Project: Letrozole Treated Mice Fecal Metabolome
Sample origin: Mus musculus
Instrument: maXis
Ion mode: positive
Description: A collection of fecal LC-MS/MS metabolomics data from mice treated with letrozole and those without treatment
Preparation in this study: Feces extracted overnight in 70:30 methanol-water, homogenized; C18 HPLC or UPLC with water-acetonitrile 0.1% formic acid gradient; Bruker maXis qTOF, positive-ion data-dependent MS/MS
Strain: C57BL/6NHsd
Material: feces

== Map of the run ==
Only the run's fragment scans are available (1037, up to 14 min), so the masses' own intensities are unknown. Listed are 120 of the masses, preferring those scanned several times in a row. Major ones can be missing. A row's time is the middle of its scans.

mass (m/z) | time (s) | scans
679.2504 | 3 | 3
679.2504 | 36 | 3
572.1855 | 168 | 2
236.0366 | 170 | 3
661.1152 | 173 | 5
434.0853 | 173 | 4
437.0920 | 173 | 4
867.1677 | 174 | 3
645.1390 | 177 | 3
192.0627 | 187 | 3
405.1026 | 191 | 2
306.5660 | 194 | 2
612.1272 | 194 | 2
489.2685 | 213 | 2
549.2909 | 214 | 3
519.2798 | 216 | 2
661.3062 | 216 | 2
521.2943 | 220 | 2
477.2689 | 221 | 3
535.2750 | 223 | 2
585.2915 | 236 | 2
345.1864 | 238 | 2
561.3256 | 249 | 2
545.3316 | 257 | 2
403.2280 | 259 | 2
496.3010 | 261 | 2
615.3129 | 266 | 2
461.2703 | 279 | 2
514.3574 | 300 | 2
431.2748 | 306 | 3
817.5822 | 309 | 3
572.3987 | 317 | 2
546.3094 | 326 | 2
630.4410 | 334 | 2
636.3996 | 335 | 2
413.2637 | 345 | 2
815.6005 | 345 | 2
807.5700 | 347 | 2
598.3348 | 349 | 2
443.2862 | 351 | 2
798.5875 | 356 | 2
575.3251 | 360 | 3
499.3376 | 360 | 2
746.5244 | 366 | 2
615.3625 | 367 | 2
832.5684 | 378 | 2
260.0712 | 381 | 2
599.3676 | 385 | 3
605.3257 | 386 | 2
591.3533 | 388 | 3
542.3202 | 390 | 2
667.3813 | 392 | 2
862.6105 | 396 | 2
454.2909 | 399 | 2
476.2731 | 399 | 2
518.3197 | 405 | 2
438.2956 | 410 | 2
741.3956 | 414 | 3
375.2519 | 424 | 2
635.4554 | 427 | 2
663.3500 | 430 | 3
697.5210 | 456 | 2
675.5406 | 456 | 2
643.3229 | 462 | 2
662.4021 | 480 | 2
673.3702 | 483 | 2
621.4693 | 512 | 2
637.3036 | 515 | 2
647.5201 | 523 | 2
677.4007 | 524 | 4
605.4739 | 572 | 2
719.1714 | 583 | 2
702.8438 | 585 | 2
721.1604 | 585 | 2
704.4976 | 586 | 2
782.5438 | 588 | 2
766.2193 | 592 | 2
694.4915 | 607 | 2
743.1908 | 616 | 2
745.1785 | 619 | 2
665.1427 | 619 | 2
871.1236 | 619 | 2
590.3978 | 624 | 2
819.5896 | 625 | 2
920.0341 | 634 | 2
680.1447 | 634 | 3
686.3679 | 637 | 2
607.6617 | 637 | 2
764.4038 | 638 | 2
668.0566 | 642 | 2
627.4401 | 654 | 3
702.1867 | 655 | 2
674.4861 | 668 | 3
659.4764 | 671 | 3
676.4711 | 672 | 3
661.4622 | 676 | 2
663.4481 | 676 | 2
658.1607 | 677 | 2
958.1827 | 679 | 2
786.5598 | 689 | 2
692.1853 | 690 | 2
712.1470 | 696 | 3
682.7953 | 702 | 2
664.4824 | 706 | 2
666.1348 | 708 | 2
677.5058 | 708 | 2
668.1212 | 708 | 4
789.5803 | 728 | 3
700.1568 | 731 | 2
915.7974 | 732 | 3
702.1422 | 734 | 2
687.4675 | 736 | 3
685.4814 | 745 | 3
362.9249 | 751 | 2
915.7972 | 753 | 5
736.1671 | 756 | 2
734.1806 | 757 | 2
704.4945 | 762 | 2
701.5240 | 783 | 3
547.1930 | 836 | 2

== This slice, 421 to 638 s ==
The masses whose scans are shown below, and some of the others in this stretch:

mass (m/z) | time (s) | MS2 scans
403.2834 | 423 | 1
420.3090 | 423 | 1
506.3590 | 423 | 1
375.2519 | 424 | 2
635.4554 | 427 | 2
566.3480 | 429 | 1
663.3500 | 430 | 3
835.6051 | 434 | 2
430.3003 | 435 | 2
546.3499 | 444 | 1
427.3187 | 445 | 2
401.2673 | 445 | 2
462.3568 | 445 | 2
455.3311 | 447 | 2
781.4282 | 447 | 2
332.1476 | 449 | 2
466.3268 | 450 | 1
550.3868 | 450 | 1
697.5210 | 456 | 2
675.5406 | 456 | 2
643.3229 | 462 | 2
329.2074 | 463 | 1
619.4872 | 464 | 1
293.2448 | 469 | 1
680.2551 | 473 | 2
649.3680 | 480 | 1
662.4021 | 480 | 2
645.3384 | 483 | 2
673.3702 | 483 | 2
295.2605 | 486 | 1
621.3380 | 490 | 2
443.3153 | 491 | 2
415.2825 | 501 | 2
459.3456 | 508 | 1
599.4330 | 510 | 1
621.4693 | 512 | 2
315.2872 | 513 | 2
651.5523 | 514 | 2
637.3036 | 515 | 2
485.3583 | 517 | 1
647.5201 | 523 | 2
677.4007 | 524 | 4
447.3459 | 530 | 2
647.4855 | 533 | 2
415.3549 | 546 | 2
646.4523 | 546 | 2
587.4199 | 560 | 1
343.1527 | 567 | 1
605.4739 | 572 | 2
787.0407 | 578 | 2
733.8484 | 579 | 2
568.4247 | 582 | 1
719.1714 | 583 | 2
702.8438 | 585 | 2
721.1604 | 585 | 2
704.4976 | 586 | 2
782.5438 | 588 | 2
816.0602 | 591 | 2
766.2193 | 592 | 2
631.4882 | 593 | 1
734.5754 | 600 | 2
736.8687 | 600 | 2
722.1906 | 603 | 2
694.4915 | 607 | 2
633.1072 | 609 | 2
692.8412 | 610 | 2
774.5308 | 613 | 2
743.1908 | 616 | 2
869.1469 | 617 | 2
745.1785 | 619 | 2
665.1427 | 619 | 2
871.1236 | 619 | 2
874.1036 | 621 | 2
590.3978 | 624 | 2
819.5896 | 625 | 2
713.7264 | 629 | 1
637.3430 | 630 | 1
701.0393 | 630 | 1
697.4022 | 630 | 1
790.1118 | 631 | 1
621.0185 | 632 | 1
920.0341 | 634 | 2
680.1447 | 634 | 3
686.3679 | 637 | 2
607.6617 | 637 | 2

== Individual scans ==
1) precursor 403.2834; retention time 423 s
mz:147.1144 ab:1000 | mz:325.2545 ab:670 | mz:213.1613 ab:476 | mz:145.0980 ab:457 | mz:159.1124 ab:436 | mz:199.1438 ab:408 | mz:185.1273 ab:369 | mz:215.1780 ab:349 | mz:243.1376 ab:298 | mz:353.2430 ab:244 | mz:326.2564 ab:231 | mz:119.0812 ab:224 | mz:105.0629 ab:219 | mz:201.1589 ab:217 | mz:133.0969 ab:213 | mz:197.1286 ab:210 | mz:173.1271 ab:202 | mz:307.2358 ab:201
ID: Best ion formula, uncertain: C25H39O4+. This scan alone may not settle the call.

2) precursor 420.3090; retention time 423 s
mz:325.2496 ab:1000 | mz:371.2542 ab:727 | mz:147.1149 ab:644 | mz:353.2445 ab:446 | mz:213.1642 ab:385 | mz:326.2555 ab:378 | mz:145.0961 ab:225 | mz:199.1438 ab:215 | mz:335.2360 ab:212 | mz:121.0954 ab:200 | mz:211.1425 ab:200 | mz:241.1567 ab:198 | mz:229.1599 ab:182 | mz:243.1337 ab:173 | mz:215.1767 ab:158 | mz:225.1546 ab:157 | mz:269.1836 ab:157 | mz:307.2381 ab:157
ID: Ion C25H42NO4+, likely [M+NH4]+ of C25H38O4; structure open. Estimated probability 0.80.
Fragment ions:
- 371.2542: C24H35O3+
- 353.2445: C24H33O2+
- 325.2496: C23H33O+
- 307.2381: C23H31+
- 215.1767: C16H23+
- 147.1149: C11H15+
Ranked candidates for C25H38O4 [M+NH4]+:
- 5beta-Cholanic acid 3,7-dione methyl ester, COC(=O)CCC(C)C1CCC2C3C(=O)CC4CC(=O)CCC4(C)C3CCC12C: 0.19
- COC(=O)CCC(C)C1CCC2C3CCC4CC(=O)CCC4(C)C3CC(=O)C12C: 0.15
- COC(=O)CCC(C)C1CCC2C3CCC4CC(O)CCC4(C)C3=CC(=O)C12C: 0.06
- Methyl 3,6-dioxo-5beta-cholan-24-oate, COC(=O)CCC(C)C1CCC2C3CC(=O)C4CC(=O)CCC4(C)C3CCC12C: 0.06
- COC(=O)CCC(C)C1CCC2C3C(=O)CC4CCCCC4(C)C3CC(=O)C12C: 0.05
- something else: 0.49

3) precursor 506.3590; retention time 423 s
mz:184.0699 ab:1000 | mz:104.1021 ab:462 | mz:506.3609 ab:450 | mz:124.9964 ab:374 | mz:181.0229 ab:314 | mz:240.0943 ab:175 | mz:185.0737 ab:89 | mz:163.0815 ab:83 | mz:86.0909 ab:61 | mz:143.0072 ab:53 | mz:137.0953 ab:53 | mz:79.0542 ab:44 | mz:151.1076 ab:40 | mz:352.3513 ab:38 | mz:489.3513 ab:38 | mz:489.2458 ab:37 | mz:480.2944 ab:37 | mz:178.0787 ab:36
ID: The ion is C26H53NO6P+. This scan alone may not settle the call. Much of the strong signal is not assigned to this ion.

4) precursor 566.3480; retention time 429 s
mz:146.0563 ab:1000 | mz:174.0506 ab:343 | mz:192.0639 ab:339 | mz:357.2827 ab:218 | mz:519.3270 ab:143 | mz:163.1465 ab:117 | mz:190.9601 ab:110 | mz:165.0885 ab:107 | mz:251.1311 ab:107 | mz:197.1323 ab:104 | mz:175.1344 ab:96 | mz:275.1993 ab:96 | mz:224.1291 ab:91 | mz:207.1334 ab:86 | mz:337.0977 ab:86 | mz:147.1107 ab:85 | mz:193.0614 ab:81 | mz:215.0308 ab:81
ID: Low-mass fragments fit 163.1465 C12H19+, 147.1107 C6H15N2O2+.

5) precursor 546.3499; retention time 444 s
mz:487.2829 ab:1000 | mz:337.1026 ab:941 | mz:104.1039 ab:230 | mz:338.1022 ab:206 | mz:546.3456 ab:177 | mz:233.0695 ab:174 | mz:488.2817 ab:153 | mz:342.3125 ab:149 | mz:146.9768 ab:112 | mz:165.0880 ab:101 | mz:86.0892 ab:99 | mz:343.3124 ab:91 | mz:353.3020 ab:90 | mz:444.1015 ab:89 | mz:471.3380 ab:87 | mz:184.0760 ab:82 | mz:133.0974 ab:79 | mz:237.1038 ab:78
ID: Best ion formula, uncertain: C26H54NNaO7P+.

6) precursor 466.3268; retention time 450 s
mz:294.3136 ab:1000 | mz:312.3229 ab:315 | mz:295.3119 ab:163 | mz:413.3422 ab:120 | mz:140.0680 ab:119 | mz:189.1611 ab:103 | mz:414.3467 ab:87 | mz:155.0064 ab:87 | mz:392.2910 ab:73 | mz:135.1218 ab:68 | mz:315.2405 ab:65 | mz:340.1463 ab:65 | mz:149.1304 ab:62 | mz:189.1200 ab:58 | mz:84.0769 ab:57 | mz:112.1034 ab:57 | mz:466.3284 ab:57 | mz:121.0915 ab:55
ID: Likely the lipid LPE O-18:1 (C23H48NO6P, [M+H]+). Estimated probability 0.74.
Fragment ions:
- 466.3284: C23H49NO6P+ (precursor)
- 312.3229: C20H42NO+
- 294.3136: C20H40N+
- 189.1611: C14H21+
- 149.1304: C11H17+
- 140.0680: C7H10NO2+

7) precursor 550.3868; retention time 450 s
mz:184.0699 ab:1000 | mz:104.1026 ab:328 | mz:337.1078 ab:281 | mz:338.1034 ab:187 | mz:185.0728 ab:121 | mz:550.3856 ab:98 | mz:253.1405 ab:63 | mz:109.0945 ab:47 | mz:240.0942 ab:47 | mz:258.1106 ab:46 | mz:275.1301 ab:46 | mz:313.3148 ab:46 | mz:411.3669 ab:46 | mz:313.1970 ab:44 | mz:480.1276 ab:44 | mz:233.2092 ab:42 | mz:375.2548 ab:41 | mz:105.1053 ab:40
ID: The ion is C28H57NO7P+. Estimated probability 0.99.
Fragment ions:
- 550.3856: C28H57NO7P+ (precursor)
- 253.1405: C14H21O4+
- 233.2092: C13H29O3+

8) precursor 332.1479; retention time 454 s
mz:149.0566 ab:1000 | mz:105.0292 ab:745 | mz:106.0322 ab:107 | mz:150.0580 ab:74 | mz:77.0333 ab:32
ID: The ion is C18H22NO5+. This ion alone may not settle the call. Much of the strong signal is not assigned to this ion.

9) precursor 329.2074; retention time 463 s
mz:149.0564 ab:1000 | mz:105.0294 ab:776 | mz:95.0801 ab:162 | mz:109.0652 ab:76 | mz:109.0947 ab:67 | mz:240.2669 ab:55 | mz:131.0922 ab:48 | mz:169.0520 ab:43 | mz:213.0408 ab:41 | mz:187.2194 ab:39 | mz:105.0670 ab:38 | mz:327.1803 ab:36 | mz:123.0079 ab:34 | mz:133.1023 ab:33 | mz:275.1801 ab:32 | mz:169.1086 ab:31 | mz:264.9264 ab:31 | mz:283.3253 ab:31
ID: The ion is C19H30NaO3+. Estimated probability 0.92.
Fragment ions:
- 149.0564: C7H10NaO2+
- 105.0294: C5H6NaO+

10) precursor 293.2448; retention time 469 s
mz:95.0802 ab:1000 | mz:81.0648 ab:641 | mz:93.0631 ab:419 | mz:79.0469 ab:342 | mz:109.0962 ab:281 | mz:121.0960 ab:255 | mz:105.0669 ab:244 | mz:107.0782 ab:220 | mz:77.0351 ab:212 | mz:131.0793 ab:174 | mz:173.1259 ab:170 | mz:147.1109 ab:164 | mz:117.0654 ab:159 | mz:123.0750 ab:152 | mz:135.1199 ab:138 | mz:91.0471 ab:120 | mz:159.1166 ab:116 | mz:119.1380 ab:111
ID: Not annotated.

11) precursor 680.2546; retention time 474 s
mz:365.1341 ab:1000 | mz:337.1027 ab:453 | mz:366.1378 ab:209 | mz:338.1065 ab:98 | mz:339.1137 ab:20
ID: Candidate ion formulas, none certain: C32H42NO15+ 0.22.

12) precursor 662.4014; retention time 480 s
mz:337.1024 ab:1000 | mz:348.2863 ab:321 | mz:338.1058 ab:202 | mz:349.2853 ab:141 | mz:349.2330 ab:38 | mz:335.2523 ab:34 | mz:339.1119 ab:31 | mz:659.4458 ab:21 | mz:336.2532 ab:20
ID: Candidate ion formulas, none certain: C33H61NO10P+ 0.10.

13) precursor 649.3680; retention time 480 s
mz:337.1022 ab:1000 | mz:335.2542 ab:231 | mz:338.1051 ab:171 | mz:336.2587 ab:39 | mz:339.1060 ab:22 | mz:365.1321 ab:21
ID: Candidate ion formulas, none certain: C37H54NaO8+ 0.08.

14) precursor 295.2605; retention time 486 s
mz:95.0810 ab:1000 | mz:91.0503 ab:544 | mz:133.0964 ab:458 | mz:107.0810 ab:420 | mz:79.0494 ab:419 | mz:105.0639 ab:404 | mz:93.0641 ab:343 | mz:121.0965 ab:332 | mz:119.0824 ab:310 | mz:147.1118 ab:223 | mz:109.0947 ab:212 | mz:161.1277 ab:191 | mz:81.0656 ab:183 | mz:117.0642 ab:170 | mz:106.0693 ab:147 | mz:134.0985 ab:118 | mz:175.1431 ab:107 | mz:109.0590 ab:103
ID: Unknown.

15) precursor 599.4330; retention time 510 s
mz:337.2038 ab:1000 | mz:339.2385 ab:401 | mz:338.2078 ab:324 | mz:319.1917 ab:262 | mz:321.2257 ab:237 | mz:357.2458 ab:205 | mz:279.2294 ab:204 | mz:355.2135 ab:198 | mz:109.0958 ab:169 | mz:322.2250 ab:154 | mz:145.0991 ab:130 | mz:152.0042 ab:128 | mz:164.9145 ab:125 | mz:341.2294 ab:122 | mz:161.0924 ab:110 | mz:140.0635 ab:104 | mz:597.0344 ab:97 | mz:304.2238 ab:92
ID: Low-mass fragments fit 145.0991 C11H13+.

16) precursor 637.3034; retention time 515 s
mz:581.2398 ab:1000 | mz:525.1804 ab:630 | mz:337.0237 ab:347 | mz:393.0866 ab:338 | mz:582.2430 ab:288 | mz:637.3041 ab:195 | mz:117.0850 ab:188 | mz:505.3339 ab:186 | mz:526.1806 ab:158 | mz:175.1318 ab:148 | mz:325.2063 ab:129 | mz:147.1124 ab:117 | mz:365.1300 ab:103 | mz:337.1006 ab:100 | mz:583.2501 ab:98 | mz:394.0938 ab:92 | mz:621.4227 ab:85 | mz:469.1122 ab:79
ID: Unknown.

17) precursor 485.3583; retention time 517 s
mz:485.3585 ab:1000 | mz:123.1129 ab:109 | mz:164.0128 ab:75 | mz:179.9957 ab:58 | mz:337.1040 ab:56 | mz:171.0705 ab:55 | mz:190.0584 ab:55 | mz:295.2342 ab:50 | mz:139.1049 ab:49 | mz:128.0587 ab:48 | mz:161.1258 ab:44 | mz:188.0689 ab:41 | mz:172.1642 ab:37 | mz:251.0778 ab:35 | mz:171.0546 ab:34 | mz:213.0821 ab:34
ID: Best ion formula, uncertain: C29H50NaO4+. This ion alone may not settle the call.

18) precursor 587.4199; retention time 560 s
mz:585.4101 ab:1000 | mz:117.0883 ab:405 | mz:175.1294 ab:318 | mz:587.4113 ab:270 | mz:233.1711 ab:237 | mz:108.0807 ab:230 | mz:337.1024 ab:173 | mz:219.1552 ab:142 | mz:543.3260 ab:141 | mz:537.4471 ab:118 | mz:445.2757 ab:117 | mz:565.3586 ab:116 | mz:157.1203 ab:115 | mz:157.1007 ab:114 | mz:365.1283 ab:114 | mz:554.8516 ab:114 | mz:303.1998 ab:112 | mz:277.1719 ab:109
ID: Low-mass fragments fit 108.0807 C7H10N+.

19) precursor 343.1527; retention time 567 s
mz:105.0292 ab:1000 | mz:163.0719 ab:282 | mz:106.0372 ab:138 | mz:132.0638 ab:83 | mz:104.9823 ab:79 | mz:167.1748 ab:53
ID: The ion is C20H23O5+. This scan alone may not settle the call. Much of the strong signal is not assigned to this ion.

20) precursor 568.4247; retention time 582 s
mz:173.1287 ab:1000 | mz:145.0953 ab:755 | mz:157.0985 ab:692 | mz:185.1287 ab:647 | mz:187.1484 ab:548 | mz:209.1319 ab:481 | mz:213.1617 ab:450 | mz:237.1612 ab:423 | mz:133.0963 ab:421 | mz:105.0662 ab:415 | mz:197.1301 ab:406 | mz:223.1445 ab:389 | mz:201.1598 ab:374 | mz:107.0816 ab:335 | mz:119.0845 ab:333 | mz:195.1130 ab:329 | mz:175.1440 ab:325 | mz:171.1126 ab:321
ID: Low-mass fragments fit 145.0953 C6H13N2O2+, 119.0845 C9H11+.

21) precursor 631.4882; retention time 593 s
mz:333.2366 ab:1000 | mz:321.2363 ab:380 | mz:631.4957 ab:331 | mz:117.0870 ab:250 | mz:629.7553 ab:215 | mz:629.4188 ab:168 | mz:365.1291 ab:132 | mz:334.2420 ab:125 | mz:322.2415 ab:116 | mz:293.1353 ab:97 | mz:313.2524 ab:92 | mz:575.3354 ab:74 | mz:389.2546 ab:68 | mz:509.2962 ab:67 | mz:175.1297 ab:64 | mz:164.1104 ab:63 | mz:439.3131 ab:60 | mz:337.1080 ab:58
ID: Best ion formula, uncertain: C37H68NaO6+. Estimated probability 0.54.
Fragment ions:
- 321.2363: C18H34NaO3+

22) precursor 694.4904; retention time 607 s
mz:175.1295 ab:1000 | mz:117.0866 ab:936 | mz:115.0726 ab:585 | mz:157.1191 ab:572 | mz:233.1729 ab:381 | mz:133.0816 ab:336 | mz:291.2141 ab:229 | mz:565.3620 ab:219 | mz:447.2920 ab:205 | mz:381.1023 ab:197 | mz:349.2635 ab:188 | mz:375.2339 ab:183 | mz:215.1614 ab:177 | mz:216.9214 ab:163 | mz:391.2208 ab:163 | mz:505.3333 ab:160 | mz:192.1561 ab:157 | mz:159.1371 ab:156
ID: Low-mass fragments fit 159.1371 C9H19O2+.

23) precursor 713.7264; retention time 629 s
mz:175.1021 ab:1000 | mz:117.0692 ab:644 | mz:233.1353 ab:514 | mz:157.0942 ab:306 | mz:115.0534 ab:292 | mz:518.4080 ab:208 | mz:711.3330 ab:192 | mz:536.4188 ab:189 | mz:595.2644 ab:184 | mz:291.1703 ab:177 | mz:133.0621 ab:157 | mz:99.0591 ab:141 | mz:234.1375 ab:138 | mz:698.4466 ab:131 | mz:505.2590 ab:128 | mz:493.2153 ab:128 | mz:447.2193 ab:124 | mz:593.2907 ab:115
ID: Low-mass fragments fit 117.0692 C9H9+, 115.0534 C9H7+.

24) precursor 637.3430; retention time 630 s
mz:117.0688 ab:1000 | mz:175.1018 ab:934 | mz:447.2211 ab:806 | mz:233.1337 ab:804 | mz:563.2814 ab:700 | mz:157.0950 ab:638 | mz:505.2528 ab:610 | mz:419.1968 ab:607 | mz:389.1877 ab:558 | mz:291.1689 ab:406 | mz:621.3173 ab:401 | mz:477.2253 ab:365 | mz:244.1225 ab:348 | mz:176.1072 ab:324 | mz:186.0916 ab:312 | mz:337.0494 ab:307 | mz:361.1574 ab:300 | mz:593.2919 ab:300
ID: Low-mass fragments fit 117.0688 C9H9+.

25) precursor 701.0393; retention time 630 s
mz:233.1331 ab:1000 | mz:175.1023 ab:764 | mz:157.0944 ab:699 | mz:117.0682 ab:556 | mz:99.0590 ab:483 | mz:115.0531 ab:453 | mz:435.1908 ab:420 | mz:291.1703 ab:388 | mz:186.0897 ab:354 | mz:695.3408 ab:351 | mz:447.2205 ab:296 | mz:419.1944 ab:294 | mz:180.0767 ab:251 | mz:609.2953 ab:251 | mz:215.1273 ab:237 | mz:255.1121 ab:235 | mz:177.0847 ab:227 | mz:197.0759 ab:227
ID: Low-mass fragments fit 117.0682 C9H9+, 115.0531 C9H7+.

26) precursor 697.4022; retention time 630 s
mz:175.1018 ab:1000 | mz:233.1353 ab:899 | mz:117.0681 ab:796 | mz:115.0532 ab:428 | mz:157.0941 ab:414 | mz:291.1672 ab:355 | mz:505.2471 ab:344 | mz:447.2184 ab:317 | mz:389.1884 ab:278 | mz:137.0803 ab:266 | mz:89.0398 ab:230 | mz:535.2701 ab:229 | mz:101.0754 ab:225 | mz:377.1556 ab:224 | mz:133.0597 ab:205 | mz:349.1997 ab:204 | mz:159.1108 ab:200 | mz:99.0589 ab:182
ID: Low-mass fragments fit 117.0681 C9H9+, 115.0532 C9H7+.

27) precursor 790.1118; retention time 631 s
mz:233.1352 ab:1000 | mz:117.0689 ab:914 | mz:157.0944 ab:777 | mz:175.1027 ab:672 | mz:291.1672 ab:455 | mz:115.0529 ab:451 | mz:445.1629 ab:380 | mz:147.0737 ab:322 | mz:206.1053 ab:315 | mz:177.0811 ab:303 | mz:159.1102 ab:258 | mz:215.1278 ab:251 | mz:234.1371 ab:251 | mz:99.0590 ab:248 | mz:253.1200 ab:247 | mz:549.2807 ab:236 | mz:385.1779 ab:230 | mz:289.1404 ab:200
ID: Low-mass fragments fit 147.0737 C5H11N2O3+, 117.0689 C9H9+, 115.0529 C9H7+.

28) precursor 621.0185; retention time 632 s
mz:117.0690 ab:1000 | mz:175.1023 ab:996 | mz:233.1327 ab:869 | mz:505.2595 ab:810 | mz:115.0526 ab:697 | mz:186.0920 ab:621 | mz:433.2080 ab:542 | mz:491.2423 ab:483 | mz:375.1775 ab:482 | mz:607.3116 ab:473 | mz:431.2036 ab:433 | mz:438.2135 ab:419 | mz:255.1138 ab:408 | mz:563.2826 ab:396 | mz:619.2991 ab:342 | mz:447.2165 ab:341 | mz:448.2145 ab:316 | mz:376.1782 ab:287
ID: Low-mass fragments fit 117.0690 C9H9+, 115.0526 C9H7+.

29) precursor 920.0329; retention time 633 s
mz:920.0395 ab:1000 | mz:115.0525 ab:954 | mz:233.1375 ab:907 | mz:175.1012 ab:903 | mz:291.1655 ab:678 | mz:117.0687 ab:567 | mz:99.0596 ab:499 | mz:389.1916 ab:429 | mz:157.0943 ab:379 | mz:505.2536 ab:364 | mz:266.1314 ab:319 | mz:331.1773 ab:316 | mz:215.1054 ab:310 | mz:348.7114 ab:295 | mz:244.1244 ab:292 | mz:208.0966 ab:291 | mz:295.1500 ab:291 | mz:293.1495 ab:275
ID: Low-mass fragments fit 117.0687 C9H9+, 115.0525 C9H7+.

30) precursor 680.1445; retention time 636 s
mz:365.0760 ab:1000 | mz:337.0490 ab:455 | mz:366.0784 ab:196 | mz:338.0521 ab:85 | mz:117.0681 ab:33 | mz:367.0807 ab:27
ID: Candidate ion formulas, none certain: C29H30NO18+ 0.20.

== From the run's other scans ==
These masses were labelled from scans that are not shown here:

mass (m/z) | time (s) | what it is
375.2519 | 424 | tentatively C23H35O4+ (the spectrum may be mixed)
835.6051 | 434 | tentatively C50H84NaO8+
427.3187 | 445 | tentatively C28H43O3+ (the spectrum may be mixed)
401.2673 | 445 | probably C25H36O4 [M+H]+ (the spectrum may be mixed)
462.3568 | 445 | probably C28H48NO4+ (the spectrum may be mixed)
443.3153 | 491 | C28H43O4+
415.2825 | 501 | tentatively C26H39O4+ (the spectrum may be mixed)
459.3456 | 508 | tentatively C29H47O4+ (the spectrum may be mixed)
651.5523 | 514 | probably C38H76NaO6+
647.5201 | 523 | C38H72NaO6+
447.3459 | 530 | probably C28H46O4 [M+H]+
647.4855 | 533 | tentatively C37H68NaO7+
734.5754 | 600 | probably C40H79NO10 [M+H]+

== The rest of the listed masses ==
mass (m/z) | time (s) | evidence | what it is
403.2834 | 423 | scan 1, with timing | probably [M+H]+ of the molecule that gives 420.3090 (C25H38O4)
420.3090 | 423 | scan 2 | probably C25H38O4 [M+NH4]+
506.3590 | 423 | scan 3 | probably C26H53NO6P+ (the spectrum may be mixed)
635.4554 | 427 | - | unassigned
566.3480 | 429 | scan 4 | unassigned
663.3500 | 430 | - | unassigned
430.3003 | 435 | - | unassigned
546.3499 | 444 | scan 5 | tentatively C26H54NNaO7P+
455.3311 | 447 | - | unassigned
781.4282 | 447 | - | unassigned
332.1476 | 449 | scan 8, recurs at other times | probably C18H22NO5+ (the spectrum may be mixed) (perhaps background, or a peak's tail)
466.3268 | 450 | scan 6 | likely LPE O-18:1, C23H48NO6P [M+H]+
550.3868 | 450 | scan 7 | C28H57NO7P+
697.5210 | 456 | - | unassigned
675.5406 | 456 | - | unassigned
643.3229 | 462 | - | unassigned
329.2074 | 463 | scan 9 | C19H30NaO3+
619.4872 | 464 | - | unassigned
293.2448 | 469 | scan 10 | unassigned
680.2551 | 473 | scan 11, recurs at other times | unassigned (perhaps background, or a peak's tail)
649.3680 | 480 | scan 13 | unassigned
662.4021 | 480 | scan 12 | unassigned
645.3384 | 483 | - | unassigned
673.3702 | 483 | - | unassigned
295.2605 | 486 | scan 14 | unassigned
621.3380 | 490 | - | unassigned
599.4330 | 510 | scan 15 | unassigned
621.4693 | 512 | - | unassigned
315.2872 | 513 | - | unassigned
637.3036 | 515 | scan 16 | unassigned
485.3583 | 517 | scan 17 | tentatively C29H50NaO4+
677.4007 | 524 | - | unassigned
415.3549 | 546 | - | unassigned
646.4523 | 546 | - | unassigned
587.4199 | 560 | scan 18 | unassigned
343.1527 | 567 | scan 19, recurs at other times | probably C20H23O5+ (the spectrum may be mixed) (perhaps background, or a peak's tail)
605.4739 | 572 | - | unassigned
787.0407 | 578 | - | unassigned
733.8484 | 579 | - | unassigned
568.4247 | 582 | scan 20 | unassigned
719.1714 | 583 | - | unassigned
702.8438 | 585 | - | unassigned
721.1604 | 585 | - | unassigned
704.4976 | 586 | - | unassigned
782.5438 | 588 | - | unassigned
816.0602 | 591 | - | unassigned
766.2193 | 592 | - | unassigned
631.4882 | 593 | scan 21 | tentatively C37H68NaO6+
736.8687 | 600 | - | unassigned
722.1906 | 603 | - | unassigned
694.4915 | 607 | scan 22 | unassigned
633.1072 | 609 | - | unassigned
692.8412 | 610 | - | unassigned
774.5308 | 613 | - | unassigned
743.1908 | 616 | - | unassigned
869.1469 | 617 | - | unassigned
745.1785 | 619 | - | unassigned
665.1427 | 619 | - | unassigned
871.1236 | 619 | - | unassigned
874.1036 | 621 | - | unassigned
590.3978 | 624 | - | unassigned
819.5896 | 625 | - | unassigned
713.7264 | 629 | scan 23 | unassigned
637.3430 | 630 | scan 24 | unassigned
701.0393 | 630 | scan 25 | unassigned
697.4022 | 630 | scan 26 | unassigned
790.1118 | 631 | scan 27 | unassigned
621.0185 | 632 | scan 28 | unassigned
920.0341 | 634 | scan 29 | unassigned
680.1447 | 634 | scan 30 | unassigned
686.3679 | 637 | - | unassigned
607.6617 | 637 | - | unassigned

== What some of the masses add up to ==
- At 423 s, 2 masses probably come from one molecule, C25H38O4: 420.3090 [M+NH4]+ and 403.2834 [M+H]+.